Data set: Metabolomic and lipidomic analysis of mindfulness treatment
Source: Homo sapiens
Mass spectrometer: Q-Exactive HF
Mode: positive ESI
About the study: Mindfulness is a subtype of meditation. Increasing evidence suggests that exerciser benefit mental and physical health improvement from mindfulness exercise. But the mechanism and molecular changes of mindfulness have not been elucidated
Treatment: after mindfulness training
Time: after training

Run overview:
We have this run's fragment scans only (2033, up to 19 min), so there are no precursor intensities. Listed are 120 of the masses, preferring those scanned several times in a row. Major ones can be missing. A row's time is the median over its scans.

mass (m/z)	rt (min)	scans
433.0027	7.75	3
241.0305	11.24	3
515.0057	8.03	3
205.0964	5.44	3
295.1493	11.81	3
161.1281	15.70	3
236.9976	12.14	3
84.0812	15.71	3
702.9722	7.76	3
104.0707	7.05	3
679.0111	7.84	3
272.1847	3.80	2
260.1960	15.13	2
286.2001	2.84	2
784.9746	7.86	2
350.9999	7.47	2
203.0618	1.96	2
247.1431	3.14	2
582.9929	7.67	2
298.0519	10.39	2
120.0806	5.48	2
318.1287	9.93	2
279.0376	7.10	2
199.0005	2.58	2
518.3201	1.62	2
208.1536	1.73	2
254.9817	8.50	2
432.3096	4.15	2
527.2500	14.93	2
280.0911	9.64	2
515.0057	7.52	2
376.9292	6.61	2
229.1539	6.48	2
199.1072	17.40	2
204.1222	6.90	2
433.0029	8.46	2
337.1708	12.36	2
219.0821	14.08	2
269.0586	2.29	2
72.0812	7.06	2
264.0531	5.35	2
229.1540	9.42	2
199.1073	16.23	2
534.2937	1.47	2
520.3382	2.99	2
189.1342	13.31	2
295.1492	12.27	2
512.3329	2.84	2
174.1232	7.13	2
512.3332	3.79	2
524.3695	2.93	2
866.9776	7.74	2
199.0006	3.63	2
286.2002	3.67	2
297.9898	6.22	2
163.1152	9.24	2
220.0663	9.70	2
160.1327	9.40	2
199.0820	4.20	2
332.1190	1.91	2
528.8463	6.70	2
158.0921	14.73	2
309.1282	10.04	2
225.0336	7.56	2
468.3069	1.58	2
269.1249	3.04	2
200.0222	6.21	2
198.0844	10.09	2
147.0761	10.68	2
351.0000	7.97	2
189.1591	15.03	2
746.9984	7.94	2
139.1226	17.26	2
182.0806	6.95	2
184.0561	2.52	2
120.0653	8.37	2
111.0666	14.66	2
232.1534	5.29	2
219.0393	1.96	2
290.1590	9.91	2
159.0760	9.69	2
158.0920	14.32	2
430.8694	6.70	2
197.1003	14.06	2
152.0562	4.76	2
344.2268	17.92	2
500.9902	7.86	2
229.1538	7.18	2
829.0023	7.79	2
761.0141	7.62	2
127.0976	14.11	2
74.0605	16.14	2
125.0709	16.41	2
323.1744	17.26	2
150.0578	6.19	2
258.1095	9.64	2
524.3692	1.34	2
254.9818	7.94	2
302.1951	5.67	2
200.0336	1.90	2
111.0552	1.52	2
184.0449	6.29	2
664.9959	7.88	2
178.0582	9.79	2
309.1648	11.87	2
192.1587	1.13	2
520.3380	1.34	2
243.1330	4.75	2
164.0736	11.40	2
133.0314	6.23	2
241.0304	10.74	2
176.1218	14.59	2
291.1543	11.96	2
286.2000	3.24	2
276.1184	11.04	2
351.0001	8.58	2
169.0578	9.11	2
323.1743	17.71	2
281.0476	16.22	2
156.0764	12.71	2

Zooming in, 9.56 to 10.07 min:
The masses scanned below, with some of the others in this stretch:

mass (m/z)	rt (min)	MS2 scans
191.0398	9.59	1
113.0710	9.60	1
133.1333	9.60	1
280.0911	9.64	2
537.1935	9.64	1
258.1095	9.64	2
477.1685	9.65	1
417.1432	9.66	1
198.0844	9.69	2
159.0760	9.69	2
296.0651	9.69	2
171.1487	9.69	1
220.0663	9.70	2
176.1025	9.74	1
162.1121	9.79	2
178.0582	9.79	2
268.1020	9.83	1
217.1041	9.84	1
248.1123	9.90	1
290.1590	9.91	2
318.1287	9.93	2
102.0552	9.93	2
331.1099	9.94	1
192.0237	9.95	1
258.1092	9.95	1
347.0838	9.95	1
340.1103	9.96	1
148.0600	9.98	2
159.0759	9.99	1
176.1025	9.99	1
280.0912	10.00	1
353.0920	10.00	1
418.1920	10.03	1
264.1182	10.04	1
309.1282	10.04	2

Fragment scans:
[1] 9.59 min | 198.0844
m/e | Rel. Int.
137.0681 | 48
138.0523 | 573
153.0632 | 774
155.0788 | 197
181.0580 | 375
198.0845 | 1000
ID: C6H13N3O3, seen as [M+Na]+. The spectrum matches Citrulline, C(CCC(N)C(=O)O)NC(N)=O (MSI level 2).
Peaks: 198.0845 = C6H13N3NaO3+ precursor | 181.0580 = C6H10N2NaO3+ (NH3 lost) | 155.0788 = C5H12N2NaO2+ (HNCO lost) | 153.0632 = C5H10N2NaO2+ (CH3NO lost) | 138.0523 = C5H9NNaO2+ (CH4N2O lost) | 137.0681 = C5H10N2NaO+ (CH3NO2 lost)

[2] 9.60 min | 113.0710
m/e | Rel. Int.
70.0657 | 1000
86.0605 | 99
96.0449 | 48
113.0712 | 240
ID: Likely formula C5H8N2O ([M+H]+, ion C5H9N2O+).
Peaks: 113.0712 = C5H9N2O+ precursor | 96.0449 = C5H6NO+ (NH3 lost) | 86.0605 = C4H8NO+ (HCN lost) | 70.0657 = C4H8N+ (HNCO lost)

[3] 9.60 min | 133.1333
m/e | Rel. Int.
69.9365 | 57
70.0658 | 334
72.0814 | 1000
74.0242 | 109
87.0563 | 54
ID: Likely formula C6H16N2O ([M+H]+, ion C6H17N2O+). Likely class: Organonitrogen compounds.
Peaks: 72.0814 = C4H10N+ (C2H7NO lost) | 70.0658 = C4H8N+
Structure candidates for C6H16N2O [M+H]+, most likely first: CCNCC[N+](C)(C)[O-] (in silico) (0.11) | 2-[2-(dimethylamino)ethylamino]ethanol, CN(C)CCNCCO (0.06) | 1-N-methoxy-1-N,2-N-dimethylpropane-1,2-diamine, CNC(C)CN(C)OC (0.04) | something else (0.79)

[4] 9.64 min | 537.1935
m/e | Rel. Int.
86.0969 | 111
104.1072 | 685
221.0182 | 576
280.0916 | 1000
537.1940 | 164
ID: The ion is C16H40N2NaO12P2+.
Peaks: 537.1940 = C16H40N2NaO12P2+ precursor | 280.0916 = C8H20NNaO6P+ | 104.1072 = C5H14NO+ | 86.0969 = C5H12N+

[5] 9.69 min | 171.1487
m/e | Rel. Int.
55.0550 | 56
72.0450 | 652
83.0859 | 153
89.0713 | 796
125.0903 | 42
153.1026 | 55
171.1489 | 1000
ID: Likely formula C9H18N2O ([M+H]+, ion C9H19N2O+).
Peaks: 171.1489 = C9H19N2O+ precursor | 89.0713 = C3H9N2O+ (C6H10 lost) | 83.0859 = C6H11+ (C3H8N2O lost) | 72.0450 = C3H6NO+ (C6H13N lost) | 55.0550 = C4H7+
Structure candidates for C9H18N2O [M+H]+, most likely first: 3-Cyclohexyl-1,1-dimethylurea, CN(C)C(=O)NC1CCCCC1 (0.28) | something else (0.72)

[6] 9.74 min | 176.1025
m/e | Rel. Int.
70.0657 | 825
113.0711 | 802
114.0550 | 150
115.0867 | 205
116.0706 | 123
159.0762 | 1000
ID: Elutes with scan 1, and together they fit one molecule, C6H13N3O3, as [M+Na]+ there and [M+H]+ here. C6H13N3O3, seen as [M+H]+. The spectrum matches Citrulline, C(CCNC(N)=O)C(N)C(=O)O (MSI level 2). A positional isomer or stereoisomer could give the same spectrum. Class: Organic acids and derivatives / Carboxylic acids and derivatives.
Peaks: 159.0762 = C6H11N2O3+ (NH3 lost) | 116.0706 = C5H10NO2+ (*CCCC(N)C(=O)O) | 115.0867 = C5H11N2O+ (CH3NO2 lost) | 114.0550 = C5H8NO2+ (CH6N2O lost) | 113.0711 = C5H9N2O+ (CH5NO2 lost) | 70.0657 = C4H8N+

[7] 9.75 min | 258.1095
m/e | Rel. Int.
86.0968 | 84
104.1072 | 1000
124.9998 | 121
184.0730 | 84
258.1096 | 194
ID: Level 2: Glycero-3-phosphocholine | C8H20NO6P | [M+H]+ | C[N+](C)(C)CCOP(=O)([O-])OCC(O)CO A positional isomer or stereoisomer could give the same spectrum.
Peaks: 258.1096 = C8H21NO6P+ precursor | 184.0730 = C5H15NO4P+ (C3H6O2 lost) | 124.9998 = C2H6O4P+ | 104.1072 = C5H14NO+ | 86.0968 = C5H12N+

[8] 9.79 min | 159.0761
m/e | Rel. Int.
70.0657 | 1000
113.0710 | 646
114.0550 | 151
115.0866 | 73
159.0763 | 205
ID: The ion is C6H11N2O3+. Likely class: Carboxylic acids and derivatives.
Peaks: 159.0763 = C6H11N2O3+ precursor | 115.0866 = C5H11N2O+ (CO2 lost) | 114.0550 = C5H8NO2+ (CH3NO lost) | 113.0710 = C5H9N2O+ (CH2O2 lost) | 70.0657 = C4H8N+ (C2H3NO3 lost)

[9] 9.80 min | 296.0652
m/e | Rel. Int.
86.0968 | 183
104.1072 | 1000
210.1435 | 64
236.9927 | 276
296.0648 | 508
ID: Elutes with scan 7, and the two masses fit one molecule, C8H20NO6P, as [M+H]+ there and [M+K]+ here. [M+K]+ of C8H20NO6P: Glycero-3-phosphocholine, C[N+](C)(C)CCOP(=O)([O-])OCC(O)CO. Likely class: Glycerophospholipids.
Peaks: 296.0648 = C8H20KNO6P+ precursor | 236.9927 = C5H11KO6P+ (*CCOP(=O)([O-])OCC(O)CO) | 104.1072 = C5H14NO+ choline | 86.0968 = C5H12N+
Structure candidates for C8H20NO6P [M+K]+, most likely first: Glycero-3-phosphocholine, C[N+](C)(C)CCOP(=O)([O-])OCC(O)CO (0.95) | something else (0.05)

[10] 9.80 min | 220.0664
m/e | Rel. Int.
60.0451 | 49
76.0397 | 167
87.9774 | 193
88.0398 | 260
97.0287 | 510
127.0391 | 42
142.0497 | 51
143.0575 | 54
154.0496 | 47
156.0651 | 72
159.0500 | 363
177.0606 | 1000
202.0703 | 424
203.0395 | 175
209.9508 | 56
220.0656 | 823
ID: This mass peaks at the same time as that of scan 1, and the two masses fit one molecule, C6H13N3O3, as [M+Na]+ there and [M+2Na-H]+ here. Without that clue: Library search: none. No formula scored well. Neutral losses: NH3 to 203.0395, HNCO to 177.0606.

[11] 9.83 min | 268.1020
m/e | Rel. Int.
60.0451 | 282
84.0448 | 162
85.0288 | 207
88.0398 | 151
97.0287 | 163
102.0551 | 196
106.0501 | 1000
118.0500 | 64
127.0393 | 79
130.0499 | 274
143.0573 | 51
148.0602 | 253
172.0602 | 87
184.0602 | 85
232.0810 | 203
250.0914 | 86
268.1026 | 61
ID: The ion is C9H18NO8+.
Peaks: 268.1026 = C9H18NO8+ precursor | 250.0914 = C9H16NO7+ (H2O lost) | 232.0810 = C9H14NO6+ (2 H2O lost) | 184.0602 = C8H10NO4+ | 172.0602 = C7H10NO4+ | 148.0602 = C5H10NO4+ | 130.0499 = C5H8NO3+ | 127.0393 = C6H7O3+ | 118.0500 = C4H8NO3+ | 106.0501 = C3H8NO3+ | 102.0551 = C4H8NO2+ | 97.0287 = C5H5O2+ | 88.0398 = C3H6NO2+ | 85.0288 = C4H5O2+ | 84.0448 = C4H6NO+ | 60.0451 = C2H6NO+

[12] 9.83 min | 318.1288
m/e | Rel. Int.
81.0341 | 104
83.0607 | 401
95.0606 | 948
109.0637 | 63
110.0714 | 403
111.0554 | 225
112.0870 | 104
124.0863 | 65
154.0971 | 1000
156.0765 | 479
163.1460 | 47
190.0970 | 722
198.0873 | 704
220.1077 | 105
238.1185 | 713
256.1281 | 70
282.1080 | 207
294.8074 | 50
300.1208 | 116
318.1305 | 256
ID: Likely formula C12H19N3O7 ([M+H]+, ion C12H20N3O7+). Likely class: Carboxylic acids and derivatives.
Peaks: 318.1305 = C12H20N3O7+ precursor | 282.1080 = C12H16N3O5+ (2 H2O lost) | 238.1185 = C11H16N3O3+ (CH4O4 lost) | 220.1077 = C11H14N3O2+ | 198.0873 = C8H12N3O3+ | 190.0970 = C10H12N3O+ | 156.0765 = C6H10N3O2+ | 154.0971 = C7H12N3O+ | 124.0863 = C6H10N3+ | 112.0870 = C5H10N3+ | 111.0554 = C5H7N2O+ | 110.0714 = C5H8N3+ | 95.0606 = C5H7N2+ | 83.0607 = C4H7N2+ | 81.0341 = C5H5O+
Structure candidates for C12H19N3O7 [M+H]+, most likely first: O=CC(NC(Cc1cnc[nH]1)C(=O)O)C(O)C(O)C(O)CO (in silico) (0.14) | O=C(O)C(Cc1cnc[nH]1)NC1OC(CO)C(O)C(O)C1O (0.04) | something else (0.82)

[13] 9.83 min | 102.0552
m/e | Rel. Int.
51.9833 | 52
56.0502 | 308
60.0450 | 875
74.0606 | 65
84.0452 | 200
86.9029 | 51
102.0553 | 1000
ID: The ion is C4H8NO2+. Possibly formed in the source.
Peaks: 102.0553 = C4H8NO2+ precursor | 84.0452 = C4H6NO+ (H2O lost) | 74.0606 = C3H8NO+ (CO lost) | 60.0450 = C2H6NO+ (C2H2O lost) | 56.0502 = C3H6N+ (CH2O2 lost)

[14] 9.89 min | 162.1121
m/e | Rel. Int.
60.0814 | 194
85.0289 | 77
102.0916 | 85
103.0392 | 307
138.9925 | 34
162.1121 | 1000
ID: The ion is C7H16NO3+.
Peaks: 162.1121 = C7H16NO3+ precursor | 103.0392 = C4H7O3+ (C3H9N lost) | 102.0916 = C5H12NO+ (C2H4O2 lost) | 85.0289 = C4H5O2+ | 60.0814 = C3H10N+

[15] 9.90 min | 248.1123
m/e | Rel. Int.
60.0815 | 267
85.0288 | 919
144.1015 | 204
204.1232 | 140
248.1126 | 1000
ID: [M+H]+ of CAR 3:1;O2, C10H17NO6 (rule-based lipid annotation). Only the carbons, unsaturation and extra oxygens of the chain are known.
Peaks: 248.1126 = C10H18NO6+ precursor | 204.1232 = C9H18NO4+ (CO2 lost) | 144.1015 = C7H14NO2+ | 85.0288 = C4H5O2+ | 60.0815 = C3H10N+

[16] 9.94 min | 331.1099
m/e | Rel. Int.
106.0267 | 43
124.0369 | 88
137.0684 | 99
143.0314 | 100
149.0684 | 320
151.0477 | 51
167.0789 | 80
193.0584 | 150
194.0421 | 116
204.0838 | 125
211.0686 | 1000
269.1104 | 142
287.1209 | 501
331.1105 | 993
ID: Likely formula C11H20N2O8 ([M+Na]+, ion C11H20N2NaO8+). Likely class: Carboxylic acids and derivatives.
Peaks: 331.1105 = C11H20N2NaO8+ precursor | 287.1209 = C10H20N2NaO6+ (CO2 lost) | 269.1104 = C10H18N2NaO5+ (CH2O3 lost) | 211.0686 = C7H12N2NaO4+ | 204.0838 = C6H15NNaO5+ | 194.0421 = C7H9NNaO4+ | 193.0584 = C7H10N2NaO3+ | 167.0789 = C6H12N2NaO2+ | 151.0477 = C5H8N2NaO2+ | 149.0684 = C6H10N2NaO+ | 143.0314 = C4H8NaO4+ | 137.0684 = C5H10N2NaO+ | 124.0369 = C4H7NNaO2+ | 106.0267 = C4H5NNaO+
Structure candidates for C11H20N2O8 [M+Na]+, most likely first: NC(=O)CCC(NC(C=O)C(O)C(O)C(O)CO)C(=O)O (in silico) (0.18) | something else (0.82)

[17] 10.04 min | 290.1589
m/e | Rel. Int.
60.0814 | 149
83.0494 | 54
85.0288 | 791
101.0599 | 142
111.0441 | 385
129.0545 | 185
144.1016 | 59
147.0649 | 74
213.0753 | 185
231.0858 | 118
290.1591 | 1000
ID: Lipid CAR 6:1;O2 (C13H23NO6, [M+H]+), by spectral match.
Peaks: 290.1591 = C13H24NO6+ precursor | 231.0858 = C10H15O6+ (C3H9N lost) | 213.0753 = C10H13O5+ | 144.1016 = C7H14NO2+ | 129.0545 = C6H9O3+ | 111.0441 = C6H7O2+ | 101.0599 = C5H9O2+ | 85.0288 = C4H5O2+ | 83.0494 = C5H7O+ | 60.0814 = C3H10N+

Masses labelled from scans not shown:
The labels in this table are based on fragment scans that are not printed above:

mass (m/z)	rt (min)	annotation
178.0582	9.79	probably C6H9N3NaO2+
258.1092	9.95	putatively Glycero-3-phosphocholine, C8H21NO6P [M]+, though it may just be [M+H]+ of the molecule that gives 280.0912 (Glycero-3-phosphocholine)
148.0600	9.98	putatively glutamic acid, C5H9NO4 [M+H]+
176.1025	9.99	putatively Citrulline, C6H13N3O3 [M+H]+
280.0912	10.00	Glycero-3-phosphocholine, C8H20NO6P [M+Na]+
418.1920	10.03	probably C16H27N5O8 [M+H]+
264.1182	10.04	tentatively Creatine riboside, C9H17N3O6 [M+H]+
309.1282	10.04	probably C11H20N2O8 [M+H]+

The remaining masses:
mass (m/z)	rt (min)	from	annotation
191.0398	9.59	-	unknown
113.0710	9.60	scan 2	probably C5H8N2O [M+H]+
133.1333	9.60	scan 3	probably C6H16N2O [M+H]+
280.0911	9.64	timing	probably [M+Na]+ of the molecule that gives 258.1095 (putatively Glycero-3-phosphocholine)
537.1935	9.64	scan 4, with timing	probably [2M+Na]+ of the molecule that gives 258.1095 (putatively Glycero-3-phosphocholine)
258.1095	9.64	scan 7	putatively Glycero-3-phosphocholine, C8H20NO6P [M+H]+
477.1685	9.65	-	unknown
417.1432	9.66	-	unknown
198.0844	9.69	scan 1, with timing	probably [M+Na]+ of the molecule that gives 176.1025 (putatively Citrulline)
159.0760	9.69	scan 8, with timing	probably [M+H-NH3]+ of the molecule that gives 176.1025 (putatively Citrulline)
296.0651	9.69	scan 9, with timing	probably [M+K]+ of the molecule that gives 258.1095 (putatively Glycero-3-phosphocholine)
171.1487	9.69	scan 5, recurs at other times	probably C9H18N2O [M+H]+ (perhaps background, or a peak's tail)
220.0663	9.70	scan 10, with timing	probably [M+2Na-H]+ of the molecule that gives 176.1025 (putatively Citrulline)
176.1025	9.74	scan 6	putatively Citrulline, C6H13N3O3 [M+H]+
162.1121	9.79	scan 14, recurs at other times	C7H16NO3+ (perhaps background, or a peak's tail)
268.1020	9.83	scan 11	C9H18NO8+
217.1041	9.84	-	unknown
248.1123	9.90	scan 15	CAR 3:1;O2, C10H17NO6 [M+H]+
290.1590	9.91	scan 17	putatively CAR 6:1;O2, C13H23NO6 [M+H]+
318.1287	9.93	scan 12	probably C12H19N3O7 [M+H]+
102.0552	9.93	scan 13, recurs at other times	C4H8NO2+ (perhaps background, or a peak's tail)
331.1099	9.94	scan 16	probably C11H20N2O8 [M+Na]+
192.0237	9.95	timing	probably [M+2Na-H]+ of the molecule that gives 148.0600 (putatively glutamic acid)
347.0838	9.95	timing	probably [M+K]+ of the molecule that gives 331.1099 (C11H20N2O8)
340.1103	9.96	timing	probably [M+Na]+ of the molecule that gives 318.1287 (C12H19N3O7)
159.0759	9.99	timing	probably [M+H-NH3]+ of the molecule that gives 176.1025 (putatively Citrulline)
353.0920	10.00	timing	probably [M+2Na-H]+ of the molecule that gives 331.1099 (C11H20N2O8)

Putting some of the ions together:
- At 9.64 min, 4 masses probably come from one molecule, putatively Glycero-3-phosphocholine (C8H20NO6P): 258.1095 [M+H]+, 280.0911 [M+Na]+, 296.0651 [M+K]+ and 537.1935 [2M+Na]+.
- At 9.74 min, 4 masses probably come from one molecule, putatively Citrulline (C6H13N3O3): 176.1025 [M+H]+, 198.0844 [M+Na]+, 220.0663 [M+2Na-H]+ and 159.0760 [M+H-NH3]+.
- At 9.93 min, 2 masses probably come from one molecule, C12H19N3O7: 318.1287 [M+H]+ and 340.1103 [M+Na]+.
- At 9.94 min, 3 masses probably come from one molecule, C11H20N2O8: 331.1099 [M+Na]+, 347.0838 [M+K]+ and 353.0920 [M+2Na-H]+.
- At 9.98 min, 2 masses probably come from one molecule, putatively glutamic acid (C5H9NO4): 148.0600 [M+H]+ and 192.0237 [M+2Na-H]+.
- At 9.99 min, 2 masses probably come from one molecule, putatively Citrulline (C6H13N3O3): 176.1025 [M+H]+ and 159.0759 [M+H-NH3]+.